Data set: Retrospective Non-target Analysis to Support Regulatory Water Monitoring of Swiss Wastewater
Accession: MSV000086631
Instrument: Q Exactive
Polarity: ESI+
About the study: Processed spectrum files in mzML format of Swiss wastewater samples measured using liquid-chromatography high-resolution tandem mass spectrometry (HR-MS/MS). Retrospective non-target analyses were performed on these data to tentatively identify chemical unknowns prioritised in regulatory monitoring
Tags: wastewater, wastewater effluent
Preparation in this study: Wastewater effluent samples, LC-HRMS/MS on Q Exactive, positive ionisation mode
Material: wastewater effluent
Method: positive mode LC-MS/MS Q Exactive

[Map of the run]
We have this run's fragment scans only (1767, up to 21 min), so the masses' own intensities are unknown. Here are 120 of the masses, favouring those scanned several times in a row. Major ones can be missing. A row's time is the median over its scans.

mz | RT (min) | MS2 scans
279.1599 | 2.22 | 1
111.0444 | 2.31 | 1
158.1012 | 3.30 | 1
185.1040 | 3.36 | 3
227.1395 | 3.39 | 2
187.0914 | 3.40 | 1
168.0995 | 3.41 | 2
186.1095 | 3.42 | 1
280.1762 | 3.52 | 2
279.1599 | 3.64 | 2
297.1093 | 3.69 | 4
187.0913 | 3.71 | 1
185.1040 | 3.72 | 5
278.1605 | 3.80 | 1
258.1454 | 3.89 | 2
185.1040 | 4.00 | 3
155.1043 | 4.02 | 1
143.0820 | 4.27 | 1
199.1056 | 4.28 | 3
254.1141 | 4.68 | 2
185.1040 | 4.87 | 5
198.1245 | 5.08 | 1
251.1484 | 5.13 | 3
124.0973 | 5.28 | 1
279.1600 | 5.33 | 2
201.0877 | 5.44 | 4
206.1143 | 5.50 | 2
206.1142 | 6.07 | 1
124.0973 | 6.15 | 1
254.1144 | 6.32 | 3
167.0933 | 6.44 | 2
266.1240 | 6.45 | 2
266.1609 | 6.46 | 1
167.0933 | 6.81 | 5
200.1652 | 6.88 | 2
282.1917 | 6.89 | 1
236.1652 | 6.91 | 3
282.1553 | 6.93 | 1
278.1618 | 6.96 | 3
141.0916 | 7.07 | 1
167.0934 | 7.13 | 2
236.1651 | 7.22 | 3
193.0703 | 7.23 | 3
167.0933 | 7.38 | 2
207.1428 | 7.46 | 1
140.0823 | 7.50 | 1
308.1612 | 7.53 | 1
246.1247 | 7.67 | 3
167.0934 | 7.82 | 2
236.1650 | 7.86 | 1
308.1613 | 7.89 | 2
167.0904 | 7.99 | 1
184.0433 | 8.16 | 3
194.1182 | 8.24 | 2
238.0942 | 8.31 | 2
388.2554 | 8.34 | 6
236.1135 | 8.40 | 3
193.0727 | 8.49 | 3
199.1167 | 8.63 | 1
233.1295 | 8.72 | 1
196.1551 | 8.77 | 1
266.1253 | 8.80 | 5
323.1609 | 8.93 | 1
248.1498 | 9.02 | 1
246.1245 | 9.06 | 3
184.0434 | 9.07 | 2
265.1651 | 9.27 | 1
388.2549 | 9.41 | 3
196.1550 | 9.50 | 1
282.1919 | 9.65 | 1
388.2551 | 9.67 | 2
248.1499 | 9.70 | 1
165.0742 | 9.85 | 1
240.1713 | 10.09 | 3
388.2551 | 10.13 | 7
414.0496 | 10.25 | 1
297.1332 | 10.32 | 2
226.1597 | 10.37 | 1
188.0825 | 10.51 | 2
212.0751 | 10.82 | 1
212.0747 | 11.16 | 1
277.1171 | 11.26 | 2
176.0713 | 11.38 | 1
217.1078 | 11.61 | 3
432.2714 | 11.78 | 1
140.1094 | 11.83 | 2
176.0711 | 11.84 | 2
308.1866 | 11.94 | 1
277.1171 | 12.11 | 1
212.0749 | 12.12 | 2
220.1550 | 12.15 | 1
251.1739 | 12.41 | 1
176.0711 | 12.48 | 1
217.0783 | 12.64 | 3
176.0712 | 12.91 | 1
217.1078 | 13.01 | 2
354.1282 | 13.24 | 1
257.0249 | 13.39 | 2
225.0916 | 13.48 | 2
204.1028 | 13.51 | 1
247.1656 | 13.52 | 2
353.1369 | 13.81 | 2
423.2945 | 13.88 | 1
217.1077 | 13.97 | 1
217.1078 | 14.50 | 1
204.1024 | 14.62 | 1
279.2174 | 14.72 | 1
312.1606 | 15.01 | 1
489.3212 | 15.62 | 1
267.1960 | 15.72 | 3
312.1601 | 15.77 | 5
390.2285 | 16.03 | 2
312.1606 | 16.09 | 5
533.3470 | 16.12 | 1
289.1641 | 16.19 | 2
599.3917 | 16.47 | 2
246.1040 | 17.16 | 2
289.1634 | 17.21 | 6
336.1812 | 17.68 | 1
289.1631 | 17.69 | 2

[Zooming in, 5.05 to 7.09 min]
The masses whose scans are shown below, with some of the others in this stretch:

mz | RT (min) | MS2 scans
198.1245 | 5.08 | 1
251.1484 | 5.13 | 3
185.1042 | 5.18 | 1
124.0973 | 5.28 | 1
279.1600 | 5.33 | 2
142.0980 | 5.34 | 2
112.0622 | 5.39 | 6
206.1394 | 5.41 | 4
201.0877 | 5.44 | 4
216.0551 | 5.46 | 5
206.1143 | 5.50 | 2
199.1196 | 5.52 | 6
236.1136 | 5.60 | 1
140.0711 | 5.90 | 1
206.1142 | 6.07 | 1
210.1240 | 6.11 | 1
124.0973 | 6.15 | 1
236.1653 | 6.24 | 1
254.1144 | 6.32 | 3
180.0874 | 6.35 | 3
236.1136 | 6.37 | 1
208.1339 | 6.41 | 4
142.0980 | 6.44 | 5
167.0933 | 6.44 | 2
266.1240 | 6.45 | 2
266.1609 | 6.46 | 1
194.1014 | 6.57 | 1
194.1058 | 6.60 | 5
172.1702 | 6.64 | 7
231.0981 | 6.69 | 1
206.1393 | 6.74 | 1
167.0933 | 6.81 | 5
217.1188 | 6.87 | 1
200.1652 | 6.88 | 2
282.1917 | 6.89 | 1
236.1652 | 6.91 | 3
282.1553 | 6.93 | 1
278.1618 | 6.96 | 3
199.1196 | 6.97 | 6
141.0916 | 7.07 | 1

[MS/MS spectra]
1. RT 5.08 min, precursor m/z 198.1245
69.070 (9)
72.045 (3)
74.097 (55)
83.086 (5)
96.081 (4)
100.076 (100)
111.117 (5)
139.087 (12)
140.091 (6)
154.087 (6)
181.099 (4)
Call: Likely formula C9H15N3O2 ([M+H]+, ion C9H16N3O2+).
Peak assignments: m/z 69.070 C5H9+ | m/z 74.097 C4H12N+ | m/z 83.086 C6H11+ | m/z 100.076 C5H10NO+ (C4H6N2O lost) | m/z 111.117 C8H15+ (CHN3O2 lost) | m/z 139.087 C7H11N2O+ (C2H5NO lost) | m/z 154.087 C8H12NO2+ (CH4N2 lost)

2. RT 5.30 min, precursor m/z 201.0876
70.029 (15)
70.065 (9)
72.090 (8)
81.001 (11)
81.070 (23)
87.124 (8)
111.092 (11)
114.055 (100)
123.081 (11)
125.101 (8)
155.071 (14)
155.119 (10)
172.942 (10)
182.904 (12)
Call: Tentative composition C8H13N2O4+.
Ranked candidates for C8H12N2O4 [M+H]+: 2-(aziridine-1-carbonyloxy)ethyl aziridine-1-carboxylate, O=C(OCCOC(=O)N1CC1)N1CC1: 0.11 | NC(CN1C=CC(=O)C(O)C1)C(=O)O: 0.05 | not listed: 0.84
Peak assignments: m/z 70.029 C3H4NO+ | m/z 70.065 C4H8N+ | m/z 81.070 C6H9+ | m/z 111.092 C6H11N2+ (C2H2O4 lost) | m/z 114.055 C5H8NO2+ (C3H5NO2 lost)

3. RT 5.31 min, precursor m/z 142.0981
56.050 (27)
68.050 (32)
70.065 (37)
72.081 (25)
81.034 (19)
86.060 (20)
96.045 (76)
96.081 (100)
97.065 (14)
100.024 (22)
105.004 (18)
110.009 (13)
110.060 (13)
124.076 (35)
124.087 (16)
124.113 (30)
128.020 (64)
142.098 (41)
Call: Ion formula C6H12N3O+; adduct and structure open. May be an in-source fragment.

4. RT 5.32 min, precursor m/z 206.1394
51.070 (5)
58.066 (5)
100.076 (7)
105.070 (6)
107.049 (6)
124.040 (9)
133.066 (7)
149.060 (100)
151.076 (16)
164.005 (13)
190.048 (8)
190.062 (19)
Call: Ion formula C9H20NO4+; adduct and structure open. This scan alone may not settle the call. Much of the strong signal is not assigned to this ion.

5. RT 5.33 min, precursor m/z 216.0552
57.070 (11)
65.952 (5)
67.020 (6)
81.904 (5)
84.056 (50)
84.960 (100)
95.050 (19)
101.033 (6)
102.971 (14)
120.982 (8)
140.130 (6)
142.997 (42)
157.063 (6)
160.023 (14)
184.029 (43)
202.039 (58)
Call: Losses from the precursor: CH4O to 184.029. Low-mass fragments fit 95.050 C6H7O+, 84.056 C3H6N3+, 57.070 C4H9+.

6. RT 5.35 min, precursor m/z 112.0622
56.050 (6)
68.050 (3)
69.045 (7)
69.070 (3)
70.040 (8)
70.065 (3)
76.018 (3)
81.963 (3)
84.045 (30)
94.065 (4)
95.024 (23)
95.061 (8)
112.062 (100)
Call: Ion formula C3H6N5+; adduct and structure open.

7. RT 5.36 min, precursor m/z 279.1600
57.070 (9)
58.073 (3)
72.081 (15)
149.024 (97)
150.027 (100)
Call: Ion formula C16H23O4+; adduct and structure open. Much of the strong signal is not assigned to this ion.

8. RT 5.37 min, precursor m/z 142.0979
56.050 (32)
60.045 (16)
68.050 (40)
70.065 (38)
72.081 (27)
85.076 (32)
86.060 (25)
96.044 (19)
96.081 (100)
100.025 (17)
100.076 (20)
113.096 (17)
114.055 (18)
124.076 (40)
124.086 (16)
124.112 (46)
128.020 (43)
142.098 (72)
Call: Ion formula C6H12N3O+; adduct and structure open. May be an in-source fragment.
Peak assignments: m/z 56.050 C3H6N+ (C3H6N2O lost) | m/z 60.045 C2H6NO+ (C4H6N2 lost) | m/z 68.050 C4H6N+ (C2H6N2O lost) | m/z 70.065 C4H8N+ (C2H4N2O lost) | m/z 72.081 C4H10N+ (C2H2N2O lost) | m/z 85.076 C4H9N2+ (C2H3NO lost) | m/z 86.060 C4H8NO+ (C2H4N2 lost) | m/z 96.044 C5H6NO+ (CH6N2 lost) | m/z 100.076 C5H10NO+ (CH2N2 lost) | m/z 124.086 C6H10N3+ (H2O lost) | m/z 142.098 C6H12N3O+ precursor

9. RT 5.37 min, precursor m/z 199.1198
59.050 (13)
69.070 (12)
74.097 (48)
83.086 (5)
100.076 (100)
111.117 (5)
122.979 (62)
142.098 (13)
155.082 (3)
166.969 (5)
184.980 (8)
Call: Likely formula C8H14N4O2 ([M+H]+, ion C8H15N4O2+).
Peak assignments: m/z 59.050 C3H7O+ | m/z 69.070 C5H9+ | m/z 74.097 C4H12N+ | m/z 83.086 C6H11+ | m/z 100.076 C5H10NO+ (C3H5N3O lost) | m/z 142.098 C6H12N3O+ (C2H3NO lost)

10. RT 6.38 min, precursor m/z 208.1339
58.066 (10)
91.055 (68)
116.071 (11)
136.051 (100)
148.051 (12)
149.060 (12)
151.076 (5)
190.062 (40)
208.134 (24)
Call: Ion formula C12H18NO2+; adduct and structure open. This scan alone may not settle the call.

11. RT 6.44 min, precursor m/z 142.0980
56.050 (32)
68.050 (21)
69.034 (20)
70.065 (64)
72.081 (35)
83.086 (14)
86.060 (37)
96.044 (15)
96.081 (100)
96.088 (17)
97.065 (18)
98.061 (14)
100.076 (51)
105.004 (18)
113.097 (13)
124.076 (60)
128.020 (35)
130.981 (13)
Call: Ion formula C6H12N3O+; adduct and structure open. May be an in-source fragment.
Peak assignments: m/z 56.050 C3H6N+ (C3H6N2O lost) | m/z 68.050 C4H6N+ (C2H6N2O lost) | m/z 69.034 C4H5O+ (C2H7N3 lost) | m/z 70.065 C4H8N+ (C2H4N2O lost) | m/z 72.081 C4H10N+ (C2H2N2O lost) | m/z 86.060 C4H8NO+ (C2H4N2 lost) | m/z 96.044 C5H6NO+ (CH6N2 lost) | m/z 98.061 C5H8NO+ (CH4N2 lost) | m/z 100.076 C5H10NO+ (CH2N2 lost)

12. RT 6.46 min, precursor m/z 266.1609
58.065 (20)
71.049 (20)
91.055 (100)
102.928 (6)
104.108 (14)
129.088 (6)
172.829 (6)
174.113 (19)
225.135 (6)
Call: Tentative composition C11H24NO6+. This scan alone may not settle the call.
Peak assignments: m/z 58.065 C3H8N+ | m/z 71.049 C4H7O+ | m/z 91.055 C7H7+ | m/z 104.108 C5H14NO+ | m/z 174.113 C8H16NO3+ (C3H8O3 lost) | m/z 225.135 C9H21O6+ (C2H3N lost)

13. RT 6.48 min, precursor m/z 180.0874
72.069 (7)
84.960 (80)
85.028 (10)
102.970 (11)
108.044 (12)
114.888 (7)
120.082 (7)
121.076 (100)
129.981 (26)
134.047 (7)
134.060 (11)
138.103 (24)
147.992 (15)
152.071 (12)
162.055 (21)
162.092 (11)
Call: Low-mass fragments fit 134.047 C5H4N5+, 108.044 C6H6NO+.

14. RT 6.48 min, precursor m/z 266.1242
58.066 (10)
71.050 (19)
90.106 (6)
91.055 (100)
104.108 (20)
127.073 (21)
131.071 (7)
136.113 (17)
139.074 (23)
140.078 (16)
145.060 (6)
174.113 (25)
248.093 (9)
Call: Tentative formulas, best first: C10H20NO7+, score 0.80. If C10H20NO7+: assigned product ions: 174.113 C8H16NO3+, 136.113 C9H14N+, 131.071 C6H11O3+, 104.108 C5H14NO+, 91.055 C7H7+, 71.050 C4H7O+, 58.066 C3H8N+.

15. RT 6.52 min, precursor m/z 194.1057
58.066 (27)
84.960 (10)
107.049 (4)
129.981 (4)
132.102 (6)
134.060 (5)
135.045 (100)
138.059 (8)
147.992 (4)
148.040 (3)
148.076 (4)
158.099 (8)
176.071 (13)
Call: Low-mass fragments fit 58.066 C3H8N+.

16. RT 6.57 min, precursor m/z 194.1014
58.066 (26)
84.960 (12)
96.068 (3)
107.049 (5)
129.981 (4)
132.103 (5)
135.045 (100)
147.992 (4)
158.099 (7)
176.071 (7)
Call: Low-mass fragments fit 58.066 C3H8N+.

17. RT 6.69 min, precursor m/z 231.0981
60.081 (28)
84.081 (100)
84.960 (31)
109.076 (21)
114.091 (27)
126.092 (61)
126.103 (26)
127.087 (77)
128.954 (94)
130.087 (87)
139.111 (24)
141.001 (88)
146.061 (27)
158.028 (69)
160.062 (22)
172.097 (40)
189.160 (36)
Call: Ion formula C9H15N2O5+; adduct and structure open. This scan alone may not settle the call.
Peak assignments: m/z 60.081 C3H10N+ | m/z 84.081 C5H10N+ | m/z 109.076 C6H9N2+ | m/z 114.091 C6H12NO+ | m/z 126.092 C7H12NO+ | m/z 127.087 C6H11N2O+ | m/z 130.087 C6H12NO2+ | m/z 172.097 C8H14NO3+ (CHNO2 lost)

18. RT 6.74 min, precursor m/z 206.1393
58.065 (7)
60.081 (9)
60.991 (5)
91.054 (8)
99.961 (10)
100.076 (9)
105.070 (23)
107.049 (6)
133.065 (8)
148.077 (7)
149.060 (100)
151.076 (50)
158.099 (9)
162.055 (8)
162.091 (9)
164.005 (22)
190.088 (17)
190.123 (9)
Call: Low-mass fragments fit 100.076 C5H10NO+, 60.081 C3H10N+, 58.065 C3H8N+.

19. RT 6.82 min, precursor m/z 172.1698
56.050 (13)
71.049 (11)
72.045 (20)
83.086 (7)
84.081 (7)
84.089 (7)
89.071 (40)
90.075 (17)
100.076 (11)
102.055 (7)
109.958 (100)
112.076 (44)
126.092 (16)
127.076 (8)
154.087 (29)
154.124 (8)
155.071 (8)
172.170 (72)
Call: Tentative composition C10H22NO+.

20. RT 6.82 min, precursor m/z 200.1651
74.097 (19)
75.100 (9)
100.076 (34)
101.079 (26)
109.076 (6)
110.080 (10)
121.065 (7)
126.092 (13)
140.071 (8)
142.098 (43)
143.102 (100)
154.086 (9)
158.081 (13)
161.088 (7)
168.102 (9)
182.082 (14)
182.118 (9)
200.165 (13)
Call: Tentative composition C11H22NO2+. This scan alone may not settle the call.

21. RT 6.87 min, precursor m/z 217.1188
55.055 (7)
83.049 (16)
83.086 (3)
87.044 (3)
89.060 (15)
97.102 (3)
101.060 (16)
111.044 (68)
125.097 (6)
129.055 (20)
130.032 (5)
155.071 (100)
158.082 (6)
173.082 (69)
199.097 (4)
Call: Tentative composition C9H17N2O4+. This scan alone may not settle the call.
Peak assignments: m/z 55.055 C4H7+ | m/z 83.049 C5H7O+ | m/z 89.060 C4H9O2+ | m/z 101.060 C5H9O2+ | m/z 111.044 C6H7O2+ | m/z 125.097 C8H13O+ (CH4N2O3 lost) | m/z 129.055 C6H9O3+ (C3H8N2O lost) | m/z 155.071 C8H11O3+ (CH6N2O lost) | m/z 158.082 C7H12NO3+ (C2H5NO lost) | m/z 173.082 C8H13O4+ (CH4N2 lost)

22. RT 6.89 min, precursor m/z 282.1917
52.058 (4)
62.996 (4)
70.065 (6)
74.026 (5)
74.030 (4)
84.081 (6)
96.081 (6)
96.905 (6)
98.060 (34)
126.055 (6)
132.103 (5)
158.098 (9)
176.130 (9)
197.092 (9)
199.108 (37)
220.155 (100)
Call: Low-mass fragments fit 70.065 C4H8N+.

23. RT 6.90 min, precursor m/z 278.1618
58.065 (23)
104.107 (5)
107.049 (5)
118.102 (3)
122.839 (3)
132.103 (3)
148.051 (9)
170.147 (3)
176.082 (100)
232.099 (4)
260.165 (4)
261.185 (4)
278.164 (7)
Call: Low-mass fragments fit 104.107 C5H14NO+, 58.065 C3H8N+.

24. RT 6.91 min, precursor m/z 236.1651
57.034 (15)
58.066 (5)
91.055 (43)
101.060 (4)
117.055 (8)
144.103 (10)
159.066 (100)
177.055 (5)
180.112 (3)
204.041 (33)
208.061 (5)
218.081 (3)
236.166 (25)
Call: Tentative composition C14H22NO2+. Much of the strong signal is not assigned to this ion.

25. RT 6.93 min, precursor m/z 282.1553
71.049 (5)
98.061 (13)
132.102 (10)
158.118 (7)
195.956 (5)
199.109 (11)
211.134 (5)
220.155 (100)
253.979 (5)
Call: Tentative formulas, best first: C11H24NO7+, score 0.88. If C11H24NO7+: fragment formulas: 220.155 C10H22NO4+, 158.118 C8H16NO2+, 71.049 C4H7O+.

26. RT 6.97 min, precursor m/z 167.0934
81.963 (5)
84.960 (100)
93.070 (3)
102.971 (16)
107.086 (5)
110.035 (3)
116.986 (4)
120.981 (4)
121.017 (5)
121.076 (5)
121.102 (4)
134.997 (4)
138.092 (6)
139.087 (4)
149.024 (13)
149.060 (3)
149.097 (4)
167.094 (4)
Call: Tentative composition C7H11N4O+. This scan alone may not settle the call. Much of the strong signal is not assigned to this ion.

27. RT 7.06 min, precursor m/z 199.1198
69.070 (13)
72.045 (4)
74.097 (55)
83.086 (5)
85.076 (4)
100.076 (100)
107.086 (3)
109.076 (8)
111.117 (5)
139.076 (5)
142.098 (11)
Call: Likely formula C8H14N4O2 ([M+H]+, ion C8H15N4O2+).
Peak assignments: m/z 69.070 C5H9+ | m/z 72.045 C3H6NO+ | m/z 74.097 C4H12N+ | m/z 83.086 C6H11+ | m/z 100.076 C5H10NO+ (C3H5N3O lost) | m/z 109.076 C6H9N2+ (C2H6N2O2 lost) | m/z 142.098 C6H12N3O+ (C2H3NO lost)

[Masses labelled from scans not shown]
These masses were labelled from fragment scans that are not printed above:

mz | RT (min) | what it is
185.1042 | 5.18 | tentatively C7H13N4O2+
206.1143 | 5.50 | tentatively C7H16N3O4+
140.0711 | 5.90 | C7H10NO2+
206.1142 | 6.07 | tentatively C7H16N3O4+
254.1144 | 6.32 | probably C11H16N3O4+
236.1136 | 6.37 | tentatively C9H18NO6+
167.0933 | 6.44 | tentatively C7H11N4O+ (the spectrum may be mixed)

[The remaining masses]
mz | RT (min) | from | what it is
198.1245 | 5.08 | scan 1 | probably C9H15N3O2 [M+H]+
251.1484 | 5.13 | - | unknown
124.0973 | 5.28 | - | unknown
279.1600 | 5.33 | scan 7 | probably C16H23O4+ (the spectrum may be mixed)
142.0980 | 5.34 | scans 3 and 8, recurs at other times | probably C6H12N3O+ (perhaps background, or a peak's tail)
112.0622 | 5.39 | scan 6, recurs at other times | probably C3H6N5+ (perhaps background, or a peak's tail)
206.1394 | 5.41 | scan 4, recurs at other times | probably C9H20NO4+ (the spectrum may be mixed) (perhaps background, or a peak's tail)
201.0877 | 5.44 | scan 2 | tentatively C8H13N2O4+
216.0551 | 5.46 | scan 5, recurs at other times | unknown (perhaps background, or a peak's tail)
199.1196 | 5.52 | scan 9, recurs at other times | probably C8H14N4O2 [M+H]+ (perhaps background, or a peak's tail)
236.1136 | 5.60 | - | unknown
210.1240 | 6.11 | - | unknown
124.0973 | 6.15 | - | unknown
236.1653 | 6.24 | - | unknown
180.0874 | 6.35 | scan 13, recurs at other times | unknown (perhaps background, or a peak's tail)
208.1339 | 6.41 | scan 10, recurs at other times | probably C12H18NO2+ (perhaps background, or a peak's tail)
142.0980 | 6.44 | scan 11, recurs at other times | C6H12N3O+ (perhaps background, or a peak's tail)
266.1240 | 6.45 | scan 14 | unknown
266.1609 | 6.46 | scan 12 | tentatively C11H24NO6+
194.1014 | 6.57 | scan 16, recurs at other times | unknown (perhaps background, or a peak's tail)
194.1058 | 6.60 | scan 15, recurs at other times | unknown (perhaps background, or a peak's tail)
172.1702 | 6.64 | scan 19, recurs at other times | tentatively C10H22NO+ (perhaps background, or a peak's tail)
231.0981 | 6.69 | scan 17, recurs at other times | probably C9H15N2O5+ (perhaps background, or a peak's tail)
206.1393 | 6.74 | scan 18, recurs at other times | unknown (perhaps background, or a peak's tail)
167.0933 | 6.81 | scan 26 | tentatively C7H11N4O+ (the spectrum may be mixed)
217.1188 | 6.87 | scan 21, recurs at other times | tentatively C9H17N2O4+ (perhaps background, or a peak's tail)
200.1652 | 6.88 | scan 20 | tentatively C11H22NO2+
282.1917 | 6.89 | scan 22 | unknown
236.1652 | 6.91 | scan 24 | tentatively C14H22NO2+ (the spectrum may be mixed)
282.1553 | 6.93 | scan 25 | unknown
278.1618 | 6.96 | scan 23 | unknown
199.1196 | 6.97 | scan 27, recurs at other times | probably C8H14N4O2 [M+H]+ (perhaps background, or a peak's tail)
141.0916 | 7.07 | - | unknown